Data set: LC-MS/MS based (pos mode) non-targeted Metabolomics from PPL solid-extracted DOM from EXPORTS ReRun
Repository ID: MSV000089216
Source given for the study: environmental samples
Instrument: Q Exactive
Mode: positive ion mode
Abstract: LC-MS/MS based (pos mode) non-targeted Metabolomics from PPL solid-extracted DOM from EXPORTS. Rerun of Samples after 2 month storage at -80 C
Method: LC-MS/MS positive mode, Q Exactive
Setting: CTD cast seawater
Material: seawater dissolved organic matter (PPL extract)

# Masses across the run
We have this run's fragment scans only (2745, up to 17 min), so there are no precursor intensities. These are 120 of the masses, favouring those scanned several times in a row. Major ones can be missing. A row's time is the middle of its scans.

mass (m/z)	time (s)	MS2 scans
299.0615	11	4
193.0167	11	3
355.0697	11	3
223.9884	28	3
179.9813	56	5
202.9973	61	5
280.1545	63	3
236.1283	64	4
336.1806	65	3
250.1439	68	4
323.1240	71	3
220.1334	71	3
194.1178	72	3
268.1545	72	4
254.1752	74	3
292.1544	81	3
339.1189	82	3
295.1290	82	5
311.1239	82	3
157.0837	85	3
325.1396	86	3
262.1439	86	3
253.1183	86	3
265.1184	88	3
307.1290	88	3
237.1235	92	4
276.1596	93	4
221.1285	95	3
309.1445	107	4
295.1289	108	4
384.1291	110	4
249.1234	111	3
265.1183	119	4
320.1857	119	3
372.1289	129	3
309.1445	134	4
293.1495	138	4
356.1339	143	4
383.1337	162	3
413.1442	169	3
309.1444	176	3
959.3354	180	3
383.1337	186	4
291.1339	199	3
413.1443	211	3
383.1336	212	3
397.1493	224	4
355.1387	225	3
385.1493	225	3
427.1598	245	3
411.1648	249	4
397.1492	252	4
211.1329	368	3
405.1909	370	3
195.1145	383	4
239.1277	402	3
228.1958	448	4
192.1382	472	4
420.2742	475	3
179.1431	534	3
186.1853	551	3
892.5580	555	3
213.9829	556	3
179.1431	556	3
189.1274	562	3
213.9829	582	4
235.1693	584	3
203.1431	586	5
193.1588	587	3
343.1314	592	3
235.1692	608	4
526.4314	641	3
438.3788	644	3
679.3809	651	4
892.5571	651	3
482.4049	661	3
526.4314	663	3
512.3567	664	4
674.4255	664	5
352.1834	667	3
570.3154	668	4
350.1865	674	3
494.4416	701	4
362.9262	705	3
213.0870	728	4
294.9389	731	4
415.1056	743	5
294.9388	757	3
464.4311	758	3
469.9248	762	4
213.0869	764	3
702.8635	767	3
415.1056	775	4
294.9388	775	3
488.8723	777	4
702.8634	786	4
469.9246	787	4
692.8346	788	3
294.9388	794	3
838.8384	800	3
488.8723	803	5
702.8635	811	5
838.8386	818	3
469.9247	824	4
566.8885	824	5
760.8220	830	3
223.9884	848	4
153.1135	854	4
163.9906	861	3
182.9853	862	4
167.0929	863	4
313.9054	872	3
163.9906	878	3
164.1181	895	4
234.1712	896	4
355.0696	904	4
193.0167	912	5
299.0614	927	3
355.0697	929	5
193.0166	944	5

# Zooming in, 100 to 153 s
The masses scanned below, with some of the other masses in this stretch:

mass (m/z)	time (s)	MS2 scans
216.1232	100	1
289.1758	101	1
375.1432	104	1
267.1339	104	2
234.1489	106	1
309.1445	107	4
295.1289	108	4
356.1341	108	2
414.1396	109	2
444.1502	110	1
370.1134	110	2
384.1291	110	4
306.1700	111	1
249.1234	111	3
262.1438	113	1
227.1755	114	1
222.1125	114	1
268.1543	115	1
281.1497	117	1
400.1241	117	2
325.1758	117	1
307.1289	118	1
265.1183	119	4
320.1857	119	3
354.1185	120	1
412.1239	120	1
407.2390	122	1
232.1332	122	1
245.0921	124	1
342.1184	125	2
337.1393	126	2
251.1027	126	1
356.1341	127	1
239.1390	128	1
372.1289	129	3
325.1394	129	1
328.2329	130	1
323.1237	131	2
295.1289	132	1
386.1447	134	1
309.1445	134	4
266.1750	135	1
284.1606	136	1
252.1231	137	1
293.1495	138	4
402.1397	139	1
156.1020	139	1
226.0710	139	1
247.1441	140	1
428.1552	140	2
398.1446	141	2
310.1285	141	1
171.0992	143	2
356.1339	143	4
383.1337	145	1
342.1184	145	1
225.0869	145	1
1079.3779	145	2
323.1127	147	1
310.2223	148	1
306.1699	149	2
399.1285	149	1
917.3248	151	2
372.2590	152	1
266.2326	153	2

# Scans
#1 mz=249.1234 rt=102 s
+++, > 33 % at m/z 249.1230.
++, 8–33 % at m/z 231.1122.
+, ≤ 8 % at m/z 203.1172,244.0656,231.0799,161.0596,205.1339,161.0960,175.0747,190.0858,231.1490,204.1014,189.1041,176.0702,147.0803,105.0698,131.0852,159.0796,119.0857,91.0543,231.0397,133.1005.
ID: Composition C13H17N2O3+; not identified further. A better scan would help confirm this.

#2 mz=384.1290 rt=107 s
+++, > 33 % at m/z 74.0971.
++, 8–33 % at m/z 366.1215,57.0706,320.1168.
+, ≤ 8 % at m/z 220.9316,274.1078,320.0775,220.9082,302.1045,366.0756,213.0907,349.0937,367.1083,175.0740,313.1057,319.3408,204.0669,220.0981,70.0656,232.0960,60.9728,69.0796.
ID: Tentative composition C17H22NO9+. A better scan would help confirm this. Estimated probability 0.85.
Peaks:
- 57.0706: C4H9+
- 70.0656: C4H8N+
- 74.0971: C4H12N+
- 204.0669: C11H10NO3+ (C6H12O6 lost)
- 213.0907: C14H13O2+ (C3H9NO7 lost)
- 220.0981: C12H14NO3+ (C5H8O6 lost)
- 274.1078: C15H16NO4+ (C2H6O5 lost)
- 320.0775: C15H14NO7+
- 349.0937: C17H17O8+ (H2O + NH3 lost)

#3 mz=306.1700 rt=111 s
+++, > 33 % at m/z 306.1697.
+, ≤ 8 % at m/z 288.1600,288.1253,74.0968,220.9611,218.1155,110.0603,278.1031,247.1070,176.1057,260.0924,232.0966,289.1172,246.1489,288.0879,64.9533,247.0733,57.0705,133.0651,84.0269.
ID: C17H24NO4+; most likely C17H23NO4 as [M+H]+. No structure assigned.

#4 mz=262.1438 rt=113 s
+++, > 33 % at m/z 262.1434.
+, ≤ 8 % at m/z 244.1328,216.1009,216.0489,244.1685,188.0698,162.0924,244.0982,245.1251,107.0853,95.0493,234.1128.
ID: C15H20NO3+; most likely C15H19NO3 as [M+H]+. No structure assigned.

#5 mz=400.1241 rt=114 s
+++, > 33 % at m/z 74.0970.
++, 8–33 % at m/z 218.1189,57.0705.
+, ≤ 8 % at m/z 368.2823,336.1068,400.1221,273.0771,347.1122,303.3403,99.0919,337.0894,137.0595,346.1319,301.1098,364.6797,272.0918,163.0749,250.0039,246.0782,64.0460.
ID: Low-mass fragments fit 99.0919 C5H11N2+, 74.0970 C4H12N+. Formula: undetermined. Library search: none.

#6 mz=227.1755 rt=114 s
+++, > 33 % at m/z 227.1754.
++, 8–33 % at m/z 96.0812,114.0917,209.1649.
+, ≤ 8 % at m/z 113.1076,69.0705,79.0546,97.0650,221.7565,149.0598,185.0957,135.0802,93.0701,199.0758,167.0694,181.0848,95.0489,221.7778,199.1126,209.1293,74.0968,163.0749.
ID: Composition C12H23N2O2+; not identified further. Estimated probability 0.99.
Peaks:
- 69.0705: C5H9+ (C7H14N2O2 lost)
- 74.0968: C4H12N+ (C8H11NO2 lost)
- 79.0546: C6H7+ (C6H16N2O2 lost)
- 93.0701: C7H9+ (C5H14N2O2 lost)
- 95.0489: C6H7O+ (C6H16N2O lost)
- 96.0812: C6H10N+ (C6H13NO2 lost)
- 97.0650: C6H9O+ (C6H14N2O lost)
- 113.1076: C6H13N2+ (C6H10O2 lost)
- 114.0917: C6H12NO+ (C6H11NO lost)
- 135.0802: C9H11O+
- 209.1649: C12H21N2O+ (H2O lost)
- 227.1754: precursor

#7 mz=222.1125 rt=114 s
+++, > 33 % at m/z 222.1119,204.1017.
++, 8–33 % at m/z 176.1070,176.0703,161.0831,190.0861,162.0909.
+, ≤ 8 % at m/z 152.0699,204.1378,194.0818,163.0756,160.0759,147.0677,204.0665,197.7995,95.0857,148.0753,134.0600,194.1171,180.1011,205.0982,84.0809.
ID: C12H16NO3+; most likely C12H15NO3 as [M+H]+. No structure assigned. Estimated probability 0.89.
Peaks:
- 84.0809: C5H10N+ (C7H6O3 lost)
- 95.0857: C7H11+ (C5H5NO3 lost)
- 134.0600: C8H8NO+ (C4H8O2 lost)
- 148.0753: C9H10NO+ (C3H6O2 lost)
- 160.0759: C10H10NO+ (C2H6O2 lost)
- 161.0831: C10H11NO+•
- 162.0909: C10H12NO+ (C2H4O2 lost)
- 163.0756: C10H11O2+ (C2H5NO lost)
- 176.0703: C10H10NO2+ (C2H6O lost)
- 176.1070: C11H14NO+ (CH2O2 lost)
- 190.0861: C11H12NO2+ (CH4O lost)
- 194.0818: C10H12NO3+ (C2H4 lost)
- 194.1171: C11H16NO2+ (CO lost)
- 204.1017: C12H14NO2+ (H2O lost)
- 222.1119: precursor

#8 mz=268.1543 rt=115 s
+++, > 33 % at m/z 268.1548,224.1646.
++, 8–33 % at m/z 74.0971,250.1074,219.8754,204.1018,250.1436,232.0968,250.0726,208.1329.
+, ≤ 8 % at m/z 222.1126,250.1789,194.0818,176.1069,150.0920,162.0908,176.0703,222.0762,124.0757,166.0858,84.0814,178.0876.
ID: Composition C14H22NO4+; not identified further. Estimated probability 0.99.
Peaks:
- 74.0971: C4H12N+ (C10H10O4 lost)
- 84.0814: C5H10N+ (C9H12O4 lost)
- 124.0757: C7H10NO+ (C7H12O3 lost)
- 150.0920: C9H12NO+ (C5H10O3 lost)
- 162.0908: C10H12NO+ (C4H10O3 lost)
- 166.0858: C9H12NO2+ (C5H10O2 lost)
- 176.1069: C11H14NO+ (C3H8O3 lost)
- 178.0876: C10H12NO2+ (C4H10O2 lost)
- 194.0818: C10H12NO3+ (C4H10O lost)
- 204.1018: C12H14NO2+
- 208.1329: C12H18NO2+ (C2H4O2 lost)
- 222.1126: C12H16NO3+ (C2H6O lost)
- 224.1646: C13H22NO2+ (CO2 lost)
- 250.1436: C14H20NO3+ (H2O lost)
- 268.1548: precursor

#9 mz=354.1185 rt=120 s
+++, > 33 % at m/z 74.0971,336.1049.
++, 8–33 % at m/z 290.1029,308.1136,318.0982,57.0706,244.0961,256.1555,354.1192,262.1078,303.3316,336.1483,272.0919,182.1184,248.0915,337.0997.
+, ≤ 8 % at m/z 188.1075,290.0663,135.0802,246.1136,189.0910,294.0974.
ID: Tentative composition C16H20NO8+. This ion alone may not settle the call. Estimated probability 0.72.
Peaks:
- 57.0706: C4H9+
- 74.0971: C4H12N+
- 135.0802: C9H11O+
- 182.1184: C10H16NO2+ (C6H4O6 lost)
- 188.1075: C12H14NO+ (C4H6O7 lost)
- 189.0910: C12H13O2+ (C4H7NO6 lost)
- 246.1136: C14H16NO3+ (C2H4O5 lost)
- 248.0915: C13H14NO4+ (C3H6O4 lost)
- 262.1078: C14H16NO4+ (C2H4O4 lost)
- 272.0919: C15H14NO4+
- 290.0663: C14H12NO6+
- 290.1029: C15H16NO5+ (CH2O2 + H2O lost)
- 294.0974: C14H16NO6+ (C2H4O2 lost)
- 308.1136: C15H18NO6+ (CH2O2 lost)
- 318.0982: C16H16NO6+ (2 H2O lost)
- 354.1192: precursor

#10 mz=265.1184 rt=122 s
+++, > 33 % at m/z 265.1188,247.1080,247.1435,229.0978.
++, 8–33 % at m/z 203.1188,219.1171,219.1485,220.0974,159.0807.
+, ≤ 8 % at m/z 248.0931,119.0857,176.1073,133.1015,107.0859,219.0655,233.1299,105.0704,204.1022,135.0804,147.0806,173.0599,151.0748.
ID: Composition C13H17N2O4+; not identified further. Estimated probability 0.99.
Peaks:
- 105.0704: C8H9+ (C5H8N2O4 lost)
- 107.0859: C8H11+ (C5H6N2O4 lost)
- 119.0857: C9H11+ (C4H6N2O4 lost)
- 133.1015: C10H13+ (C3H4N2O4 lost)
- 135.0804: C9H11O+ (C4H6N2O3 lost)
- 147.0806: C10H11O+ (C3H6N2O3 lost)
- 151.0748: C9H11O2+ (C4H6N2O2 lost)
- 159.0807: C11H11O+ (C2H6N2O3 lost)
- 173.0599: C11H9O2+ (C2H8N2O2 lost)
- 176.1073: C11H14NO+ (C2H3NO3 lost)
- 203.1188: C12H15N2O+ (CH2O3 lost)
- 204.1022: C12H14NO2+ (CH3NO2 lost)
- 219.0655: C12H11O4+ (CH6N2 lost)
- 220.0974: C12H14NO3+ (CH3NO lost)
- 229.0978: C13H13N2O2+ (2 H2O lost)
- 247.1080: C13H15N2O3+ (H2O lost)
- 248.0931: C13H14NO4+ (NH3 lost)
- 265.1188: precursor

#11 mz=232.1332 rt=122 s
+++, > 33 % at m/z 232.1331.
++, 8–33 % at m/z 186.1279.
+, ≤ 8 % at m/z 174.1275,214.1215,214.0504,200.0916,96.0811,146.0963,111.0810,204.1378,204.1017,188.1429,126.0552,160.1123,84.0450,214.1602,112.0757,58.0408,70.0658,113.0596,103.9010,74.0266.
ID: Composition C14H18NO2+; not identified further. Estimated probability 1.00.
Peaks:
- 70.0658: C4H8N+ (C10H10O2 lost)
- 84.0450: C4H6NO+ (C10H12O lost)
- 96.0811: C6H10N+ (C8H8O2 lost)
- 111.0810: C7H11O+ (C7H7NO lost)
- 112.0757: C6H10NO+ (C8H8O lost)
- 113.0596: C6H9O2+ (C8H9N lost)
- 126.0552: C6H8NO2+ (C8H10 lost)
- 146.0963: C10H12N+ (C4H6O2 lost)
- 160.1123: C11H14N+ (C3H4O2 lost)
- 174.1275: C12H16N+ (C2H2O2 lost)
- 186.1279: C13H16N+ (CH2O2 lost)
- 188.1429: C13H18N+ (CO2 lost)
- 204.1017: C12H14NO2+ (C2H4 lost)
- 232.1331: precursor

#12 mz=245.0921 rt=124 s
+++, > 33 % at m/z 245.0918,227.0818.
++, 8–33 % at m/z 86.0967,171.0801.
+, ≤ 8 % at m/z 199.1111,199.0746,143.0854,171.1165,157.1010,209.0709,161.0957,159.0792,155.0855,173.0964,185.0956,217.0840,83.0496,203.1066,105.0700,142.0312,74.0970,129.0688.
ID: Tentative composition C13H13N2O3+. Estimated probability 0.74.
Peaks:
- 83.0496: C5H7O+ (C8H6N2O2 lost)
- 105.0700: C8H9+ (C5H4N2O3 lost)
- 143.0854: C11H11+ (C2H2N2O3 lost)
- 155.0855: C12H11+ (CH2N2O3 lost)
- 157.1010: C12H13+ (CN2O3 lost)
- 161.0957: C11H13O+ (C2N2O2 lost)
- 171.0801: C12H11O+ (CH2N2O2 lost)
- 173.0964: C12H13O+ (CN2O2 lost)
- 209.0709: C13H9N2O+ (2 H2O lost)
- 227.0818: C13H11N2O2+ (H2O lost)
- 245.0918: precursor

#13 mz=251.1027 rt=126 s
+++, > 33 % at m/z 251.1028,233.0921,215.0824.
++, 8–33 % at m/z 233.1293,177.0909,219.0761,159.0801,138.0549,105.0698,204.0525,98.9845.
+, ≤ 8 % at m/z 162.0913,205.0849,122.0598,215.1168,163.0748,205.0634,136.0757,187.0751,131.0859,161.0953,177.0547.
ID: Composition C12H15N2O4+; not identified further. Estimated probability 0.98.
Peaks:
- 105.0698: C8H9+ (C4H6N2O4 lost)
- 122.0598: C7H8NO+ (C5H7NO3 lost)
- 131.0859: C10H11+ (C2H4N2O4 lost)
- 136.0757: C8H10NO+ (C4H5NO3 lost)
- 138.0549: C7H8NO2+ (C5H7NO2 lost)
- 159.0801: C11H11O+ (CH4N2O3 lost)
- 162.0913: C10H12NO+ (C2H3NO3 lost)
- 177.0547: C10H9O3+ (C2H6N2O lost)
- 177.0909: C11H13O2+ (CH2N2O2 lost)
- 215.0824: C12H11N2O2+ (2 H2O lost)
- 219.0761: C11H11N2O3+ (CH4O lost)
- 233.0921: C12H13N2O3+ (H2O lost)
- 251.1028: precursor

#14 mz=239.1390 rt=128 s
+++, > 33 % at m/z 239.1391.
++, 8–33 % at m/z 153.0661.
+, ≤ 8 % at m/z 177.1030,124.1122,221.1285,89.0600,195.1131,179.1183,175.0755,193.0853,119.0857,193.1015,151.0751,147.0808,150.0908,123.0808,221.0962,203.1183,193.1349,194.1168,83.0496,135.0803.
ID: Composition C12H19N2O3+; not identified further. Estimated probability 0.97.
Peaks:
- 83.0496: C5H7O+ (C7H12N2O2 lost)
- 119.0857: C9H11+ (C3H8N2O3 lost)
- 123.0808: C8H11O+ (C4H8N2O2 lost)
- 124.1122: C8H14N+ (C4H5NO3 lost)
- 135.0803: C9H11O+ (C3H8N2O2 lost)
- 147.0808: C10H11O+ (C2H8N2O2 lost)
- 150.0908: C9H12NO+ (C3H7NO2 lost)
- 151.0751: C9H11O2+ (C3H8N2O lost)
- 153.0661: C7H9N2O2+ (C5H10O lost)
- 175.0755: C11H11O2+
- 177.1030: C10H13N2O+ (C2H6O2 lost)
- 179.1183: C10H15N2O+ (C2H4O2 lost)
- 193.1349: C11H17N2O+ (CH2O2 lost)
- 195.1131: C10H15N2O2+ (C2H4O lost)
- 203.1183: C12H15N2O+ (2 H2O lost)
- 221.1285: C12H17N2O2+ (H2O lost)
- 239.1391: precursor

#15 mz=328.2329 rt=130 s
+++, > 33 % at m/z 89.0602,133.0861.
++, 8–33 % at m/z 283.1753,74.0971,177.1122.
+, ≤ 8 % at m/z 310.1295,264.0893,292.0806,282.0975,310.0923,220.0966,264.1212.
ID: Composition C14H34NO7+; not identified further. Estimated probability 0.97. Class: Organooxygen compounds.
Peaks:
- 89.0602: C4H9O2+
- 133.0861: C6H13O3+
- 177.1122: C8H17O4+
- 283.1753: C12H27O7+ (C2H7N lost)

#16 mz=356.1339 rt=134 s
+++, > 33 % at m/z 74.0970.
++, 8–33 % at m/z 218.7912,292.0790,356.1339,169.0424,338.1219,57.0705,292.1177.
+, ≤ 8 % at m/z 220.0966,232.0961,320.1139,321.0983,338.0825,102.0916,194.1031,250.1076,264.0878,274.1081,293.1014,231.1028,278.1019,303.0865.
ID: Composition C16H22NO8+; not identified further. Estimated probability 0.94.
Peaks:
- 57.0705: C4H9+
- 74.0970: C4H12N+
- 102.0916: C5H12NO+
- 194.1031: C7H16NO5+ (C9H6O3 lost)
- 220.0966: C12H14NO3+ (C4H8O5 lost)
- 231.1028: C14H15O3+ (C2H7NO5 lost)
- 250.1076: C13H16NO4+ (C3H6O4 lost)
- 264.0878: C13H14NO5+ (C3H8O3 lost)
- 274.1081: C15H16NO4+
- 303.0865: C16H15O6+ (2 H2O + NH3 lost)
- 320.1139: C16H18NO6+ (2 H2O lost)
- 321.0983: C16H17O7+ (H2O + NH3 lost)
- 356.1339: precursor

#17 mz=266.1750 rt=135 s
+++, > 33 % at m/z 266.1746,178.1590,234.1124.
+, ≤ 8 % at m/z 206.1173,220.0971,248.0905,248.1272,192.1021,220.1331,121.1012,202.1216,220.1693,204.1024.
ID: Composition C15H24NO3+; not identified further. Estimated probability 0.99.
Peaks:
- 121.1012: C9H13+ (C6H11NO3 lost)
- 178.1590: C12H20N+ (C3H4O3 lost)
- 192.1021: C11H14NO2+ (C4H10O lost)
- 206.1173: C12H16NO2+ (C3H8O lost)
- 220.1331: C13H18NO2+ (C2H6O lost)
- 266.1746: precursor

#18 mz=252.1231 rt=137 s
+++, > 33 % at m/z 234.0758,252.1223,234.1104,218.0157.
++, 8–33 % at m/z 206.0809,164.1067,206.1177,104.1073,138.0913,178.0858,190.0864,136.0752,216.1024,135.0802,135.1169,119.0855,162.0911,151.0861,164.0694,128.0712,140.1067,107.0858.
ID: C13H18NO4+; most likely C13H17NO4 as [M+H]+. No structure assigned. Estimated probability 0.71.
Peaks:
- 104.1073: C5H14NO+ (C8H4O3 lost)
- 107.0858: C8H11+ (C5H7NO4 lost)
- 119.0855: C9H11+ (C4H7NO4 lost)
- 128.0712: C6H10NO2+ (C7H8O2 lost)
- 135.0802: C9H11O+ (C4H7NO3 lost)
- 135.1169: C10H15+ (C3H3NO4 lost)
- 136.0752: C8H10NO+ (C5H8O3 lost)
- 138.0913: C8H12NO+ (C5H6O3 lost)
- 140.1067: C8H14NO+ (C5H4O3 lost)
- 162.0911: C10H12NO+ (C3H6O3 lost)
- 164.1067: C10H14NO+ (C3H4O3 lost)
- 178.0858: C10H12NO2+ (C3H6O2 lost)
- 190.0864: C11H12NO2+ (C2H6O2 lost)
- 206.0809: C11H12NO3+ (C2H6O lost)
- 206.1177: C12H16NO2+ (CH2O2 lost)
- 216.1024: C13H14NO2+ (2 H2O lost)
- 252.1223: precursor

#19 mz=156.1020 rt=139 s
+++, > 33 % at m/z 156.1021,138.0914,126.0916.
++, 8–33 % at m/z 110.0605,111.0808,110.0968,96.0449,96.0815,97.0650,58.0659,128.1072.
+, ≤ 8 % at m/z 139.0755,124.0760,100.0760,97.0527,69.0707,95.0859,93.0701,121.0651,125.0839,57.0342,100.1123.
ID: C8H14NO2+; most likely C8H13NO2 as [M+H]+. No structure assigned. Estimated probability 0.82.
Peaks:
- 57.0342: C3H5O+ (C5H9NO lost)
- 58.0659: C3H8N+ (C5H6O2 lost)
- 69.0707: C5H9+ (C3H5NO2 lost)
- 93.0701: C7H9+ (CH5NO2 lost)
- 95.0859: C7H11+ (CH3NO2 lost)
- 96.0449: C5H6NO+ (C3H8O lost)
- 96.0815: C6H10N+ (C2H4O2 lost)
- 97.0650: C6H9O+ (C2H5NO lost)
- 100.0760: C5H10NO+ (C3H4O lost)
- 100.1123: C6H14N+ (C2O2 lost)
- 110.0605: C6H8NO+ (C2H6O lost)
- 110.0968: C7H12N+ (CH2O2 lost)
- 111.0808: C7H11O+ (CH3NO lost)
- 121.0651: C8H9O+ (H2O + NH3 lost)
- 124.0760: C7H10NO+ (CH4O lost)
- 126.0916: C7H12NO+ (CH2O lost)
- 128.1072: C7H14NO+ (CO lost)
- 138.0914: C8H12NO+ (H2O lost)
- 139.0755: C8H11O2+ (NH3 lost)
- 156.1021: precursor

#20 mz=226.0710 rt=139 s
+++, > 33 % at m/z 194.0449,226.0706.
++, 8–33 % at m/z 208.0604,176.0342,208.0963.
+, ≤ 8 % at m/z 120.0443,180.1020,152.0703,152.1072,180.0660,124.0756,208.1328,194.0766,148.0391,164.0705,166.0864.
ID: C10H12NO5+; most likely C10H11NO5 as [M+H]+. No structure assigned. Estimated probability 0.96.
Peaks:
- 120.0443: C7H6NO+ (C3H6O4 lost)
- 152.0703: C8H10NO2+ (C2H2O3 lost)
- 176.0342: C9H6NO3+
- 180.0660: C9H10NO3+ (CH2O2 lost)
- 194.0449: C9H8NO4+ (CH4O lost)
- 208.0604: C10H10NO4+ (H2O lost)
- 226.0706: precursor

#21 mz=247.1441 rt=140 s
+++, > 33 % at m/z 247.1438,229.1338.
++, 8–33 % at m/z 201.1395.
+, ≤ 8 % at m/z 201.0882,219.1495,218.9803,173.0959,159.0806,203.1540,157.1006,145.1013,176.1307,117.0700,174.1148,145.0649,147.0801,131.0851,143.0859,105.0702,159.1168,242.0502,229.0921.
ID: Composition C14H19N2O2+; not identified further. Estimated probability 0.98.
Peaks:
- 105.0702: C8H9+ (C6H10N2O2 lost)
- 117.0700: C9H9+ (C5H10N2O2 lost)
- 131.0851: C10H11+ (C4H8N2O2 lost)
- 143.0859: C11H11+ (C3H8N2O2 lost)
- 145.0649: C10H9O+ (C4H10N2O lost)
- 145.1013: C11H13+ (C3H6N2O2 lost)
- 147.0801: C10H11O+ (C4H8N2O lost)
- 157.1006: C12H13+ (C2H6N2O2 lost)
- 159.0806: C11H11O+ (C3H8N2O lost)
- 159.1168: C12H15+ (C2H4N2O2 lost)
- 173.0959: C12H13O+ (C2H6N2O lost)
- 201.1395: C13H17N2+ (CH2O2 lost)
- 203.1540: C13H19N2+ (CO2 lost)
- 219.1495: C13H19N2O+ (CO lost)
- 229.1338: C14H17N2O+ (H2O lost)
- 247.1438: precursor

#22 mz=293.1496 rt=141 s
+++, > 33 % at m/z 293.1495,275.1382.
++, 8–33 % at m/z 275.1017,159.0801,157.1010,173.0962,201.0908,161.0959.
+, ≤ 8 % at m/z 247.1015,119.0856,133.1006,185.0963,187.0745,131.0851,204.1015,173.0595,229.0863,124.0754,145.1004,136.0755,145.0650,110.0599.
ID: Tentative composition C15H21N2O4+. Estimated probability 0.58.
Peaks:
- 110.0599: C6H8NO+ (C9H13NO3 lost)
- 119.0856: C9H11+ (C6H10N2O4 lost)
- 124.0754: C7H10NO+ (C8H11NO3 lost)
- 131.0851: C10H11+ (C5H10N2O4 lost)
- 133.1006: C10H13+ (C5H8N2O4 lost)
- 136.0755: C8H10NO+ (C7H11NO3 lost)
- 145.0650: C10H9O+ (C5H12N2O3 lost)
- 157.1010: C12H13+ (C3H8N2O4 lost)
- 159.0801: C11H11O+ (C4H10N2O3 lost)
- 161.0959: C11H13O+ (C4H8N2O3 lost)
- 173.0595: C11H9O2+ (C4H12N2O2 lost)
- 173.0962: C12H13O+ (C3H8N2O3 lost)
- 185.0963: C13H13O+ (C2H8N2O3 lost)
- 201.0908: C13H13O2+ (C2H8N2O2 lost)
- 204.1015: C12H14NO2+ (C3H7NO2 lost)
- 229.0863: C14H13O3+
- 293.1495: precursor

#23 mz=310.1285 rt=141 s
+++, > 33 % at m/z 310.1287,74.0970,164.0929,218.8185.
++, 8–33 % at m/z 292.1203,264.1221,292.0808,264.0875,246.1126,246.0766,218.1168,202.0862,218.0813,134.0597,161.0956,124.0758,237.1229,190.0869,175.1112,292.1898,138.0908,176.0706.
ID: Composition C15H20NO6+; not identified further. Estimated probability 0.93.
Peaks:
- 74.0970: C4H12N+
- 124.0758: C7H10NO+ (C8H10O5 lost)
- 134.0597: C8H8NO+ (C7H12O5 lost)
- 138.0908: C8H12NO+ (C7H8O5 lost)
- 161.0956: C11H13O+ (C4H7NO5 lost)
- 164.0929: C6H14NO4+ (C9H6O2 lost)
- 175.1112: C12H15O+ (C3H5NO5 lost)
- 176.0706: C10H10NO2+ (C5H10O4 lost)
- 190.0869: C11H12NO2+ (C4H8O4 lost)
- 202.0862: C12H12NO2+ (C3H8O4 lost)
- 218.0813: C12H12NO3+ (C3H8O3 lost)
- 246.0766: C13H12NO4+
- 246.1126: C14H16NO3+ (CH2O2 + H2O lost)
- 264.0875: C13H14NO5+ (C2H6O lost)
- 310.1287: precursor

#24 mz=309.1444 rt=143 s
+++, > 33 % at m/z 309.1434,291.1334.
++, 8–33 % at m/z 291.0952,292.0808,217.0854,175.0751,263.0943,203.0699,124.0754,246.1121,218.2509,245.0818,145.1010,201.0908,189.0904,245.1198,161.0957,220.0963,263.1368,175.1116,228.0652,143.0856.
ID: Neutral losses: H2O to 291.1334. Low-mass fragments fit 143.0856 C11H11+. Formula: undetermined. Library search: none.

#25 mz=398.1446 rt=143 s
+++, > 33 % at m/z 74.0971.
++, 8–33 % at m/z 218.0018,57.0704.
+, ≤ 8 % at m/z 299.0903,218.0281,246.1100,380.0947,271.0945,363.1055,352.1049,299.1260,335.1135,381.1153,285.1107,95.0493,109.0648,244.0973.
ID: Tentative composition C18H24NO9+. A better scan would help confirm this. Estimated probability 0.82.
Peaks:
- 57.0704: C4H9+
- 74.0971: C4H12N+

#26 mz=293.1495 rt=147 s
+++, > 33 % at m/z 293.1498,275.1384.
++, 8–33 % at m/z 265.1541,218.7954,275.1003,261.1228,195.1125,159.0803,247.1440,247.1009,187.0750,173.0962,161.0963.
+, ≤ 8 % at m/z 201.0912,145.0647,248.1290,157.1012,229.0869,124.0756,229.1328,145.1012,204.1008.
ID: Composition C15H21N2O4+; not identified further. Estimated probability 0.97.
Peaks:
- 124.0756: C7H10NO+ (C8H11NO3 lost)
- 145.0647: C10H9O+ (C5H12N2O3 lost)
- 145.1012: C11H13+ (C4H8N2O4 lost)
- 157.1012: C12H13+ (C3H8N2O4 lost)
- 159.0803: C11H11O+ (C4H10N2O3 lost)
- 161.0963: C11H13O+ (C4H8N2O3 lost)
- 173.0962: C12H13O+ (C3H8N2O3 lost)
- 187.0750: C12H11O2+ (C3H10N2O2 lost)
- 195.1125: C10H15N2O2+ (C5H6O2 lost)
- 201.0912: C13H13O2+ (C2H8N2O2 lost)
- 229.0869: C14H13O3+
- 247.1440: C14H19N2O2+ (CH2O2 lost)
- 248.1290: C14H18NO3+ (CH3NO lost)
- 293.1498: precursor
Possible structures for C15H20N2O4 [M+H]+ (probability):
- Epiderstatin, CC1CC(C)C(O)=NC1=CC(=O)CC1CC(=O)N=C(O)C1, p=9%
- Bripiodionen, CC(C)C1OC(=C2C(=O)C(CC(N)=O)N=C2O)C=CC1C, p=8%
- other, p=83%

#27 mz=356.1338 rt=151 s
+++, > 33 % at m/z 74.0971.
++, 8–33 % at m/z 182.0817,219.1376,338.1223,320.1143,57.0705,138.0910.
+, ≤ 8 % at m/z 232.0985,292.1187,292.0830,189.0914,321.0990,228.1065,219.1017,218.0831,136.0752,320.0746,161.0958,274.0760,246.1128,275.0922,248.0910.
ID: C16H22NO8+; most likely C16H21NO8 as [M+H]+. No structure assigned. Estimated probability 0.77.
Peaks:
- 57.0705: C4H9+
- 74.0971: C4H12N+
- 136.0752: C8H10NO+
- 138.0910: C8H12NO+
- 161.0958: C11H13O+ (C5H9NO7 lost)
- 182.0817: C9H12NO3+ (C7H10O5 lost)
- 189.0914: C12H13O2+ (C4H9NO6 lost)
- 219.1017: C13H15O3+ (C3H7NO5 lost)
- 219.1376: C14H19O2+ (C2H3NO6 lost)
- 246.1128: C14H16NO3+ (C2H6O5 lost)
- 275.0922: C15H15O5+
- 292.0830: C14H14NO6+
- 292.1187: C15H18NO5+ (CH2O2 + H2O lost)
- 320.1143: C16H18NO6+ (2 H2O lost)

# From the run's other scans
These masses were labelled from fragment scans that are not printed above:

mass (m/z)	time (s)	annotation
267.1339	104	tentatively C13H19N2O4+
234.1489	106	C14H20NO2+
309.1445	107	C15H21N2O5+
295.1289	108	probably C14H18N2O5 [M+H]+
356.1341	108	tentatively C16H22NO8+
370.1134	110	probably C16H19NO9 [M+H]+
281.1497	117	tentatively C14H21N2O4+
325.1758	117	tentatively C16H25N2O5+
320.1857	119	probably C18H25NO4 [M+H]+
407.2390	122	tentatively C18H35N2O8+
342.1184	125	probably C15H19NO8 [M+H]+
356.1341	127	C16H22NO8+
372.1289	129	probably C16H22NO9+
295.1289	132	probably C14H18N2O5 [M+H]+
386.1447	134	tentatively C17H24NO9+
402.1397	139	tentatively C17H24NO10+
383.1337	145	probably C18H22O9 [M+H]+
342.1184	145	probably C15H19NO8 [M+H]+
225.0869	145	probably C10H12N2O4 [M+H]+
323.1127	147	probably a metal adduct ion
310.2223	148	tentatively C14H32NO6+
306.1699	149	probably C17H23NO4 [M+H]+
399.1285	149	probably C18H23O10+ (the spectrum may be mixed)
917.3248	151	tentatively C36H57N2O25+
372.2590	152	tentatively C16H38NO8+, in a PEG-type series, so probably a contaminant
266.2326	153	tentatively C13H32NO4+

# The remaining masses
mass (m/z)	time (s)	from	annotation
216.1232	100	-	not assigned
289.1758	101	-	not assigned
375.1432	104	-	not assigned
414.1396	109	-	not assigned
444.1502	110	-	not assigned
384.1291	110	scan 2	tentatively C17H22NO9+
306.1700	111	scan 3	probably C17H23NO4 [M+H]+
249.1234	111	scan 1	probably C13H17N2O3+
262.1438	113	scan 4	probably C15H19NO3 [M+H]+
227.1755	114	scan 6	C12H23N2O2+
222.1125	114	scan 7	probably C12H15NO3 [M+H]+
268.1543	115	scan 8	C14H22NO4+
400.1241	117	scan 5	not assigned
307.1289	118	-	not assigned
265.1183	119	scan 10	C13H17N2O4+
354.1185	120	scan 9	tentatively C16H20NO8+
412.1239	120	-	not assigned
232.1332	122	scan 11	C14H18NO2+
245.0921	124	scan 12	tentatively C13H13N2O3+
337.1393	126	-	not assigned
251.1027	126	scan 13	C12H15N2O4+
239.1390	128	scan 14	C12H19N2O3+
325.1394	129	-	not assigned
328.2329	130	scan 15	C14H34NO7+, in a PEG-type series, so probably a contaminant
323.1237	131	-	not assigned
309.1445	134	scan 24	not assigned
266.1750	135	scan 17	C15H24NO3+
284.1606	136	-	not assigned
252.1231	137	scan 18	probably C13H17NO4 [M+H]+
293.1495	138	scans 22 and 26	tentatively C15H21N2O4+
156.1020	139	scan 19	probably C8H13NO2 [M+H]+
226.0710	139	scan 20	probably C10H11NO5 [M+H]+
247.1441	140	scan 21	C14H19N2O2+
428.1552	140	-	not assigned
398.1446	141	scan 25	tentatively C18H24NO9+
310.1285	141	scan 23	C15H20NO6+
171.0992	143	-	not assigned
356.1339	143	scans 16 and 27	probably C16H21NO8 [M+H]+
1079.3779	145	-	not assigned